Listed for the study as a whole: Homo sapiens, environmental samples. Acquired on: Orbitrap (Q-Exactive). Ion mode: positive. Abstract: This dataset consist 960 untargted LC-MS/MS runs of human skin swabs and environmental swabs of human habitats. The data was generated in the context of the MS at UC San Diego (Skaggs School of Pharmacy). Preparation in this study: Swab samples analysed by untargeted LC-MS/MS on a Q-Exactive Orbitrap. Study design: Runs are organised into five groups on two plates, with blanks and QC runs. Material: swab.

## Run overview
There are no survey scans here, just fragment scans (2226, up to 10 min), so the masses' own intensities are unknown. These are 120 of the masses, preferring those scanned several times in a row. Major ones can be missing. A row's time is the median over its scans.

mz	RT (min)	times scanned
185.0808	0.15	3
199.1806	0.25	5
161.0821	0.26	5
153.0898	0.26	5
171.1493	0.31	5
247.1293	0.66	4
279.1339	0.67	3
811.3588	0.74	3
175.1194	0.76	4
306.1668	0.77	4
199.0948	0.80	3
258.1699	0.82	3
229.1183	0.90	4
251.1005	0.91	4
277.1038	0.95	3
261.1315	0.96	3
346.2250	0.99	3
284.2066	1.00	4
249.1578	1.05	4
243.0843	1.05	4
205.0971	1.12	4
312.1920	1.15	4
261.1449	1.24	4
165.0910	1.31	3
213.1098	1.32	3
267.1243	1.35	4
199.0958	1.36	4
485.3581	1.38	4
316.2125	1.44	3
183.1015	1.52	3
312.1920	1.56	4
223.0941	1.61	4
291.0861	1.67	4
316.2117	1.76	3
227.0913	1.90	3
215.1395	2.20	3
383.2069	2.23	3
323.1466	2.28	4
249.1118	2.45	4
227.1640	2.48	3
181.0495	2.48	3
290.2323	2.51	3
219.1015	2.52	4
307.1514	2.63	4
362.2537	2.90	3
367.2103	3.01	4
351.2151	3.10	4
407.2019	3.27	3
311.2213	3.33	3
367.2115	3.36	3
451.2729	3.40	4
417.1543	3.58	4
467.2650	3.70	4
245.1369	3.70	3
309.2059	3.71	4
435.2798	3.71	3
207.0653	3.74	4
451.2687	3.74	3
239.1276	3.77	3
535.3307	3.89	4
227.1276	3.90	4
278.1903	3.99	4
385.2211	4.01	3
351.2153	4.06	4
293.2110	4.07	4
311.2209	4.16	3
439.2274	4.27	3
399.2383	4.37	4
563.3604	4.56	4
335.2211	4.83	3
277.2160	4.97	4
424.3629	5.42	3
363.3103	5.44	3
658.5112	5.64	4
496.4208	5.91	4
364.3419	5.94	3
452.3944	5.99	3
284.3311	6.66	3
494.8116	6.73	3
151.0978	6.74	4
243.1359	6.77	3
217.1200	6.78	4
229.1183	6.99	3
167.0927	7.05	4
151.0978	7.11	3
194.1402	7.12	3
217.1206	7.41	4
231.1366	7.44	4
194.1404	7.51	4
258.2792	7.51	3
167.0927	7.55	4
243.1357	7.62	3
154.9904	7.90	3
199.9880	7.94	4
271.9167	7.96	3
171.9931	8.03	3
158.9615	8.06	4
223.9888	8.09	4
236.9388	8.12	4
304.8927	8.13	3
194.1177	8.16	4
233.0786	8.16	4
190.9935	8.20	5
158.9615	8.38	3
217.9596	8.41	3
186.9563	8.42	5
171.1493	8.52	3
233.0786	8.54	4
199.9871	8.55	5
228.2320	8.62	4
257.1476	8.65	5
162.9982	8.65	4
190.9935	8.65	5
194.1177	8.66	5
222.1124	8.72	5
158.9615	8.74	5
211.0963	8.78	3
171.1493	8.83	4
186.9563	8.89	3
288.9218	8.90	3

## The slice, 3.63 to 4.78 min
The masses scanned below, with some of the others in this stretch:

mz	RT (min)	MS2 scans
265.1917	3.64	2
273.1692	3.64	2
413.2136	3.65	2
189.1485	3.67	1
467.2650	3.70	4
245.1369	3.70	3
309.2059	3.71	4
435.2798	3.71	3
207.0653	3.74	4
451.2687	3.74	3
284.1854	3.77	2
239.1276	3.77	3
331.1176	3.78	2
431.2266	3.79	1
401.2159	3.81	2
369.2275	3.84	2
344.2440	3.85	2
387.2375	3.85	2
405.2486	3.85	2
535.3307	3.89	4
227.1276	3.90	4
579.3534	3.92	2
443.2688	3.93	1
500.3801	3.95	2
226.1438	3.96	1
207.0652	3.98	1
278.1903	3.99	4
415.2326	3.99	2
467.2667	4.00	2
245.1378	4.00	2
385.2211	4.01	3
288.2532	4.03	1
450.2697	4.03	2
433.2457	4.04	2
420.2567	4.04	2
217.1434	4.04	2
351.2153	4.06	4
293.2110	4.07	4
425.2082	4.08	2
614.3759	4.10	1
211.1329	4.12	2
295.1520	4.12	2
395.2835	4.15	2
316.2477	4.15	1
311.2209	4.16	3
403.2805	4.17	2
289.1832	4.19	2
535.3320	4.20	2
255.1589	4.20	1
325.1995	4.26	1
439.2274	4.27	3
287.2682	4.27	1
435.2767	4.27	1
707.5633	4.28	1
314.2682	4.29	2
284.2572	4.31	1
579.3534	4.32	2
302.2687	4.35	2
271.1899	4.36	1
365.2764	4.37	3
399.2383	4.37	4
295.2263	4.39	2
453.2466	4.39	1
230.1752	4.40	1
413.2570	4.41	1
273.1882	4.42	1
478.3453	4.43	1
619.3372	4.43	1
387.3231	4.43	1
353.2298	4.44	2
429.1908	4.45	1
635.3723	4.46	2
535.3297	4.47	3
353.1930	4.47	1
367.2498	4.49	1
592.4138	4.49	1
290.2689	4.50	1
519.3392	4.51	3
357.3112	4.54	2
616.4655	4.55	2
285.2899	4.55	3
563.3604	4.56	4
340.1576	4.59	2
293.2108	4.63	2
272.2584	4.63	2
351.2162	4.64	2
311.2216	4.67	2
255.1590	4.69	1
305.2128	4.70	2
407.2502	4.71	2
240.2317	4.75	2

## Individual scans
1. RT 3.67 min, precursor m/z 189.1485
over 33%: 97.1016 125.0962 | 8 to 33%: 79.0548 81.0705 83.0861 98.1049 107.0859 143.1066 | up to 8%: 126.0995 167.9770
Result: Assigned ions: 125.0962 C8H13O+, 97.1016 C7H13+. C10H21O3+; most likely C10H20O3 as [M+H]+. No structure assigned. (p = 0.99) Likely class: Fatty Acyls.

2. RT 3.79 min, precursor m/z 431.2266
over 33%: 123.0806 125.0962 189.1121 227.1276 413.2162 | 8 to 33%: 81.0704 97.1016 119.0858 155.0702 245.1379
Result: Assigned ions: 227.1276 C12H19O4+, 125.0962 C8H13O+, 123.0806 C8H11O+. Composition C21H35O9+; not identified further. (p = 0.96)

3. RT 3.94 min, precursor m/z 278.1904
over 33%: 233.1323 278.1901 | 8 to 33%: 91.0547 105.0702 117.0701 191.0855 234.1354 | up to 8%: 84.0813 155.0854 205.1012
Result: Fragment formulas: 233.1323 C18H17+, 117.0701 C9H9+, 105.0702 C8H9+, 91.0547 C7H7+. Composition C20H24N+; not identified further. (p = 1.00) Likely class: Dibenzocycloheptenes.

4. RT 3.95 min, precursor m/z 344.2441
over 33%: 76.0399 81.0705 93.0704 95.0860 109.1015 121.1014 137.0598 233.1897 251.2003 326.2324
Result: Assigned product ions: 95.0860 C7H11+, 76.0399 C2H6NO2+. C18H34NO5+; most likely C18H33NO5 as [M+H]+. No structure assigned. (p = 0.98). Likely class: Carboxylic acids and derivatives.
Structure candidates for C18H33NO5 [M+H]+, most likely first: O=C(O)CNC(=O)CCCCCCCCC(=O)CCCCCCO (in silico): 9%; 16-(carboxymethylamino)-16-oxohexadecanoic acid, O=C(O)CCCCCCCCCCCCCCC(=O)NCC(=O)O (in silico): 3%; something else: 88%

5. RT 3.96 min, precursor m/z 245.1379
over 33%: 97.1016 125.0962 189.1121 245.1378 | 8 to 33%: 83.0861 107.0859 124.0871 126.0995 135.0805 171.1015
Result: Assigned ions: 189.1121 C9H17O4+, 125.0962 C8H13O+. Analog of Diethyl 2-methyl-3-oxosuccinate (CCOC(=O)C(=O)C(C)C(=O)OCC); mass difference +42.0470, +C3H6. Formula C12H20O5, [M+H]+. The scaffold is a hypothesis.

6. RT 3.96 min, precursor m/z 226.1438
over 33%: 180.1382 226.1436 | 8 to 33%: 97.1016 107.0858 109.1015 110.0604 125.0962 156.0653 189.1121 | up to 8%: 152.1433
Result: Assigned ions: 180.1382 C11H18NO+, 125.0962 C8H13O+, 97.1016 C7H13+. C12H20NO3+; most likely C12H19NO3 as [M+H]+. No structure assigned. (p = 0.87)

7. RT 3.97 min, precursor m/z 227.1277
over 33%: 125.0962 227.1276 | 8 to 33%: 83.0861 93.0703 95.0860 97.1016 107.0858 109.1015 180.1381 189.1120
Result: Assigned ions: 189.1120 C9H17O4+, 125.0962 C8H13O+, 97.1016 C7H13+. Composition C12H19O4+; not identified further. May be an in-source fragment. (p = 0.99)

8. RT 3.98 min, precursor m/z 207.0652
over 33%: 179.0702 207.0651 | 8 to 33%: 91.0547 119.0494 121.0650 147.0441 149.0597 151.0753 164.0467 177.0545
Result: Peaks explained: 179.0702 C10H11O3+, 149.0597 C9H9O2+, 147.0441 C9H7O2+. Composition C11H11O4+; not identified further. (p = 1.00)

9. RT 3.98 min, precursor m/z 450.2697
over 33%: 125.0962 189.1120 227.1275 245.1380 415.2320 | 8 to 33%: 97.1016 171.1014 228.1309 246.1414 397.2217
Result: Assigned product ions: 245.1380 C12H21O5+, 227.1275 C12H19O4+. Ion formula probably C21H40NO9+.

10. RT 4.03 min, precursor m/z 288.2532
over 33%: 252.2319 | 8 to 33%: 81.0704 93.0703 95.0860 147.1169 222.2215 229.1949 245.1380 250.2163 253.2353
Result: Assigned product ions: 252.2319 C16H30NO+, 222.2215 C15H28N+. C16H34NO3+; most likely C16H33NO3 as [M+H]+. No structure assigned. (p = 0.90)

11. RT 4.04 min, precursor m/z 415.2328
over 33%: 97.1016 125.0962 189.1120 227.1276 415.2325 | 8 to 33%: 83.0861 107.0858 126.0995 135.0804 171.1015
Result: Assigned ions: 227.1276 C12H19O4+, 189.1120 C9H17O4+, 125.0962 C8H13O+, 97.1016 C7H13+. Composition C21H35O8+; not identified further. (p = 0.94)

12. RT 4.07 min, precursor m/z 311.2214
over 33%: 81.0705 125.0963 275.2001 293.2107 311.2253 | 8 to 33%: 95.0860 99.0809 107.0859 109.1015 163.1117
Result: Composition C18H31O4+; not identified further. May be an in-source fragment. (p = 1.00)

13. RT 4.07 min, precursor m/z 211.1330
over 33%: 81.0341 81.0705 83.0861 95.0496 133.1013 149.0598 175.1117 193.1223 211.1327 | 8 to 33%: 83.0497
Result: Peaks explained: 193.1223 C12H17O2+, 83.0861 C6H11+, 81.0341 C5H5O+. Composition C12H19O3+; not identified further. (p = 1.00)

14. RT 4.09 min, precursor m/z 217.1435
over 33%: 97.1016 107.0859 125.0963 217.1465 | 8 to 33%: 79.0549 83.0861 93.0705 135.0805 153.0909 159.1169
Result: Peaks explained: 153.0909 C9H13O2+, 135.0805 C9H11O+, 125.0963 C8H13O+, 107.0859 C8H11+, 97.1016 C7H13+, 83.0861 C6H11+. Composition C11H21O4+; not identified further. (p = 1.00)

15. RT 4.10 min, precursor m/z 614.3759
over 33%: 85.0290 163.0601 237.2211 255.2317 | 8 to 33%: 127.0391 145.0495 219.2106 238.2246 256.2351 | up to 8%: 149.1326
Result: C28H56NO13+; most likely C28H52O13 as [M+NH4]+. No structure assigned. (p = 0.96)

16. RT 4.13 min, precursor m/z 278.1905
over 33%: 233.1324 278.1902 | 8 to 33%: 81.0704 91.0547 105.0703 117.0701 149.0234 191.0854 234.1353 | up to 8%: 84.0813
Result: Peaks explained: 233.1324 C18H17+, 117.0701 C9H9+, 105.0703 C8H9+, 91.0547 C7H7+. Composition C20H24N+; not identified further. (p = 1.00)

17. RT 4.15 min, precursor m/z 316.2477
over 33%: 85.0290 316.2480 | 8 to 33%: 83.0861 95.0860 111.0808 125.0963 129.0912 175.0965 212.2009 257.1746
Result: Assigned ions: 175.0965 C8H15O4+, 111.0808 C7H11O+, 85.0290 C4H5O2+, 83.0861 C6H11+. [M+H]+ of CAR 10:0, C17H33NO4 (rule-based lipid annotation).

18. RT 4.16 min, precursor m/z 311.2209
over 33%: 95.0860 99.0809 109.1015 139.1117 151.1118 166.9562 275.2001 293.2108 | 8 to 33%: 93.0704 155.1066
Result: Assigned ions: 293.2108 C18H29O3+, 139.1117 C9H15O+. Composition C18H31O4+; not identified further. (p = 1.00)

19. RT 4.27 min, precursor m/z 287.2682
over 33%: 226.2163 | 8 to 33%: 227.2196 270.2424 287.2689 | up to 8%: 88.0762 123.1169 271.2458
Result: Fragment formulas: 270.2424 C16H32NO2+, 226.2163 C14H28NO+. C16H35N2O2+; most likely C16H34N2O2 as [M+H]+. No structure assigned. (p = 0.99).
Structure candidates for C16H34N2O2 [M+H]+, most likely first: N-[2-(2-hydroxyethylamino)ethyl]dodecanamide, CCCCCCCCCCCC(=O)NCCNCCO: 47%; N-(2-aminoethyl)-N-(2-hydroxyethyl)dodecanamide, CCCCCCCCCCCC(=O)N(CCN)CCO: 5%; something else: 48%

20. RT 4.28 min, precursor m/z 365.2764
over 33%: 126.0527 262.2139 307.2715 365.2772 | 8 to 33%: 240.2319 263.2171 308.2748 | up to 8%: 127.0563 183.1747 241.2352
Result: Fragments: 307.2715 C17H36N2NaO+, 126.0527 C4H9NNaO2+. Lauramidopropyl betaine, CCCCCCCCCCCC(=O)NCCC[N+](C)(C)CC(=O)[O-] or a close isomer (C19H38N2O3, [M+Na]+). (p = 0.93)

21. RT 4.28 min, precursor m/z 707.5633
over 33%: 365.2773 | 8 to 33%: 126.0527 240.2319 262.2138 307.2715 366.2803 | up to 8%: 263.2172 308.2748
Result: Fragment formulas: 240.2319 C15H30NO+, 126.0527 C4H9NNaO2+. Composition C38H76N4NaO6+; not identified further. (p = 0.98) Likely class: Carboxylic acids and derivatives.

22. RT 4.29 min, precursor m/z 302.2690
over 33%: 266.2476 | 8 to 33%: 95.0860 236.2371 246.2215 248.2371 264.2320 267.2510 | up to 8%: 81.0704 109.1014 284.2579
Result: Assigned ions: 266.2476 C17H32NO+, 236.2371 C16H30N+, 95.0860 C7H11+. C17H36NO3+; most likely C17H35NO3 as [M+H]+. No structure assigned. (p = 0.98)

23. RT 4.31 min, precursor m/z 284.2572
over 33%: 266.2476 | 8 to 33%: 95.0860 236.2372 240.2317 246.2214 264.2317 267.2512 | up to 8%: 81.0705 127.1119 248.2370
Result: Comes out with scan 22, and the two masses fit one molecule, C17H35NO3, as [M+H]+ there and [M+H-H2O]+ here. That would make the ion C17H34NO2+.

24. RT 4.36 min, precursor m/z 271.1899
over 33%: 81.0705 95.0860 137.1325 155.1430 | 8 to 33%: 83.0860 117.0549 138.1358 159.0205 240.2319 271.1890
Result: Fragments: 137.1325 C10H17+, 95.0860 C7H11+, 81.0705 C6H9+. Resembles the [M+H]+ spectrum of FA 12:1;O (m/z 215.1642); the precursor differs by +C3H4O. That gives C15H26O4 ([M+H]+). The scaffold is a hypothesis.

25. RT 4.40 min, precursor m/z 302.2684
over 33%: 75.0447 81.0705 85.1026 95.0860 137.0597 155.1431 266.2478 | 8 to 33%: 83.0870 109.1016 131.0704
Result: Mass differences fit 2 H2O to 266.2478. Peaks explained: 266.2478 C17H32NO+, 155.1431 C10H19O+, 109.1016 C8H13+, 95.0860 C7H11+, 81.0705 C6H9+, 75.0447 C3H7O2+. Ion formula probably C17H36NO3+. (p = 0.76)

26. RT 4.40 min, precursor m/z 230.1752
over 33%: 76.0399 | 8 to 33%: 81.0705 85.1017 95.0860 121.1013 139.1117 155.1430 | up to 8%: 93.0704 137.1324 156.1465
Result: Peaks explained: 155.1430 C10H19O+, 76.0399 C2H6NO2+. [M+H]+ of C12H23NO3. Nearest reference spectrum Gly-C10:0, CCCCCCCCCC(=O)NCC(=O)O; the fit is partial, so an isomer is as likely.

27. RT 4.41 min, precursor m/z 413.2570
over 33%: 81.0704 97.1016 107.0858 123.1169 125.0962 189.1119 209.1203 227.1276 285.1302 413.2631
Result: Low-mass fragments fit 125.0962 C8H13O+, 123.1169 C9H15+, 107.0858 C8H11+, 97.1016 C7H13+, 81.0704 C6H9+.

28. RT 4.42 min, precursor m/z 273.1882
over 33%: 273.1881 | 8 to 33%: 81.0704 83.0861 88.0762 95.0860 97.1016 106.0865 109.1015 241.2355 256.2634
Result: Fragments: 97.1016 C7H13+, 95.0860 C7H11+, 83.0861 C6H11+. Ion formula probably C15H29O2S+. (p = 0.59)

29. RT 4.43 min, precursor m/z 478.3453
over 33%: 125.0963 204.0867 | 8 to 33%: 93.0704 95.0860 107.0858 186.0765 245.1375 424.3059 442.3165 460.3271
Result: Low-mass fragments fit 125.0963 C8H13O+, 107.0858 C8H11+, 95.0860 C7H11+, 93.0704 C7H9+.

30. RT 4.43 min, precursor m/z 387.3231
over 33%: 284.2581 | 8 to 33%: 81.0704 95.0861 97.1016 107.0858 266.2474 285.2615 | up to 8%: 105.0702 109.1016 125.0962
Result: Fragments: 284.2581 C17H34NO2+, 266.2474 C17H32NO+, 107.0858 C8H11+, 81.0704 C6H9+. C21H43N2O4+; most likely C21H42N2O4 as [M+H]+. No structure assigned. (p = 0.79). Likely class: Carboxylic acids and derivatives.
Structure candidates for C21H42N2O4 [M+H]+, most likely first: CCCCCCCCCCCC(O)CC(=O)NCCC[N+](C)(C)CC(=O)[O-] (in silico): 7%; C[N+](C)(CCCNC(=O)CCCCCCCCCCCCCO)CC(=O)[O-] (in silico): 3%; something else: 90%

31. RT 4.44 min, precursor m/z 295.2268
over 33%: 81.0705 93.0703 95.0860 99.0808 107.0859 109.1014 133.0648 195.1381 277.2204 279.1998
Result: Assigned product ions: 133.0648 C9H9O+, 109.1014 C8H13+, 95.0860 C7H11+, 81.0705 C6H9+. C18H31O3+; most likely C18H30O3 as [M+H]+. No structure assigned. (p = 0.92)

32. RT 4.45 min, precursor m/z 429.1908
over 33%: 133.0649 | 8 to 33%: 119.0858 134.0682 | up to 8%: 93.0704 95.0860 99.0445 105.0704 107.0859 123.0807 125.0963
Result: Peaks explained: 133.0649 C9H9O+, 119.0858 C9H11+. Composition C24H29O7+; not identified further. (p = 0.93)

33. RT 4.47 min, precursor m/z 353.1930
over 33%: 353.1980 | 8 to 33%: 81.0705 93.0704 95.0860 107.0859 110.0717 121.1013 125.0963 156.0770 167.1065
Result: Low-mass fragments fit 125.0963 C8H13O+, 107.0859 C8H11+, 95.0860 C7H11+, 93.0704 C7H9+, 81.0705 C6H9+. Formula candidates: C15H25N6O4+ 0.23.

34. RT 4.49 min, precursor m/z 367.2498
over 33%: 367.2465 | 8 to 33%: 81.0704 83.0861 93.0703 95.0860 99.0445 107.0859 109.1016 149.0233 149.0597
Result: Assigned product ions: 149.0233 C8H5O3+, 109.1016 C8H13+, 95.0860 C7H11+, 93.0703 C7H9+, 83.0861 C6H11+, 81.0704 C6H9+. Composition C21H35O5+; not identified further. (p = 1.00)

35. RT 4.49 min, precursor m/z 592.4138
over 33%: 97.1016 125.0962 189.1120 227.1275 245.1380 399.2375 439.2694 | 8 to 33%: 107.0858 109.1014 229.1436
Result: Low-mass fragments fit 125.0962 C8H13O+, 109.1014 C8H13+, 107.0858 C8H11+, 97.1016 C7H13+.

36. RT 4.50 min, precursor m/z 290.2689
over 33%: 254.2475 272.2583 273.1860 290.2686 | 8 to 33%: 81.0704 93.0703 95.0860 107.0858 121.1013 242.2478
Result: Mass differences fit H2O to 272.2583, 2 H2O to 254.2475. Peaks explained: 272.2583 C16H34NO2+, 254.2475 C16H32NO+, 95.0860 C7H11+, 81.0704 C6H9+. Ion formula probably C16H36NO3+. (p = 0.59)

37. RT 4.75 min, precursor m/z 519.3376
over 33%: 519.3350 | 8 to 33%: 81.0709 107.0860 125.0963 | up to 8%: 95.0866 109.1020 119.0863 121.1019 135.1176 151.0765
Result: Low-mass fragments fit 125.0963 C8H13O+, 121.1019 C9H13+, 119.0863 C9H11+, 109.1020 C8H13+, 107.0860 C8H11+.

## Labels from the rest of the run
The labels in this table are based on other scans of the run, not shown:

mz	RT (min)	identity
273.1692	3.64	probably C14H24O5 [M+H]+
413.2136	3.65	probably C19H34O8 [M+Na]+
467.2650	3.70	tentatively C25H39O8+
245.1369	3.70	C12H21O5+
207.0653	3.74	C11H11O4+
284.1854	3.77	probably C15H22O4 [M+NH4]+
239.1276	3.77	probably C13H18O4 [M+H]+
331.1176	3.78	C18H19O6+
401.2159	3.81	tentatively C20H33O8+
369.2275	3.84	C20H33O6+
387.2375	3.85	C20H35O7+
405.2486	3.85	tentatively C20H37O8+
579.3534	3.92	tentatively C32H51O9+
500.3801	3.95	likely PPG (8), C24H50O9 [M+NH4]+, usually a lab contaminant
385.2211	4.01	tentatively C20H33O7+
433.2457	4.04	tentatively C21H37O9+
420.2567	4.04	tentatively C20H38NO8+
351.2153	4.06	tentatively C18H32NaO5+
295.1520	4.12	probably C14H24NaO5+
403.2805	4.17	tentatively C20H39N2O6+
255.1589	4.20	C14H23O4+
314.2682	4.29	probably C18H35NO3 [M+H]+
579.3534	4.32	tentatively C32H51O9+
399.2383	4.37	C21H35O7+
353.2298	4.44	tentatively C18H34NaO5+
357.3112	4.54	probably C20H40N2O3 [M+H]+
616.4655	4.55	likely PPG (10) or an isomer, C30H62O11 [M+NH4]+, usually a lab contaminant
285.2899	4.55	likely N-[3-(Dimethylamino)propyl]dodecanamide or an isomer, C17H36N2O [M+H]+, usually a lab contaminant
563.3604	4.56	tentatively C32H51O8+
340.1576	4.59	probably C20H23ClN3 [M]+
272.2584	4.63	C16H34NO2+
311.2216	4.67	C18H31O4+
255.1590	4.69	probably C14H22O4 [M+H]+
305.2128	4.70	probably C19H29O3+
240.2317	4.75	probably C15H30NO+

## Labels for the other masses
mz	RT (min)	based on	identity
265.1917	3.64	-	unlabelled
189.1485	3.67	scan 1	probably C10H20O3 [M+H]+
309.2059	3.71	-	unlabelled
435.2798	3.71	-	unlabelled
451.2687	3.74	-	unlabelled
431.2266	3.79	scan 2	C21H35O9+
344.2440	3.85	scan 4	probably C18H33NO5 [M+H]+
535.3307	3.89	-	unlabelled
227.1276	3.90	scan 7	C12H19O4+
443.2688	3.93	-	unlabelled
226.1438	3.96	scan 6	probably C12H19NO3 [M+H]+
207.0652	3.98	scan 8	C11H11O4+
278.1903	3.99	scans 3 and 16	C20H24N+
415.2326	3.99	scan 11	C21H35O8+
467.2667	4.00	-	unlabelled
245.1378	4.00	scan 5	probably C12H20O5 [M+H]+
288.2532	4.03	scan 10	probably C16H33NO3 [M+H]+
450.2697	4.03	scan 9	tentatively C21H40NO9+
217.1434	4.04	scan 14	C11H21O4+
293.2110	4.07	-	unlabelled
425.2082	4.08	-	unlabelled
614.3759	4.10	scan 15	probably C28H52O13 [M+NH4]+
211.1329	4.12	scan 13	C12H19O3+
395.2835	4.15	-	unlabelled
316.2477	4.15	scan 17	CAR 10:0, C17H33NO4 [M+H]+
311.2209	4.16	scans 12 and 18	C18H31O4+
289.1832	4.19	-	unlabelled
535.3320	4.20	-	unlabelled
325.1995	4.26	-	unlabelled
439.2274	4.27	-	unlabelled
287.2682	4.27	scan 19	probably C16H34N2O2 [M+H]+
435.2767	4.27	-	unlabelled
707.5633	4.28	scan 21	C38H76N4NaO6+
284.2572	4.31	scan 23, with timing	probably [M+H-H2O]+ of the molecule that gives 302.2687 (C17H35NO3)
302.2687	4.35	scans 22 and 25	probably C17H35NO3 [M+H]+
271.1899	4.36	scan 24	probably C15H26O4 [M+H]+
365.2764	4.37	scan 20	Lauramidopropyl betaine or an isomer, C19H38N2O3 [M+Na]+, usually a lab contaminant
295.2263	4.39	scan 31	probably C18H30O3 [M+H]+
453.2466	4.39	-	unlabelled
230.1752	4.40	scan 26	tentatively Gly-C10:0 or an isomer, C12H23NO3 [M+H]+
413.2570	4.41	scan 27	unlabelled
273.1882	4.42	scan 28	tentatively C15H29O2S+
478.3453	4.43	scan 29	unlabelled
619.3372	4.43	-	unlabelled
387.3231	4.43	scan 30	probably C21H42N2O4 [M+H]+
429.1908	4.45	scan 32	C24H29O7+
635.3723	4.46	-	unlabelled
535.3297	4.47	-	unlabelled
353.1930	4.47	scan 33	unlabelled
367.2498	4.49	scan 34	C21H35O5+
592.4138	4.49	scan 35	unlabelled
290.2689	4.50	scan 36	tentatively C16H36NO3+
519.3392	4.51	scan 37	unlabelled
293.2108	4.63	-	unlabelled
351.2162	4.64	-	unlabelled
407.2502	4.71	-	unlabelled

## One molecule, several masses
- At 4.35 min, 2 masses probably come from one molecule, C17H35NO3: 302.2687 [M+H]+ and 284.2572 [M+H-H2O]+.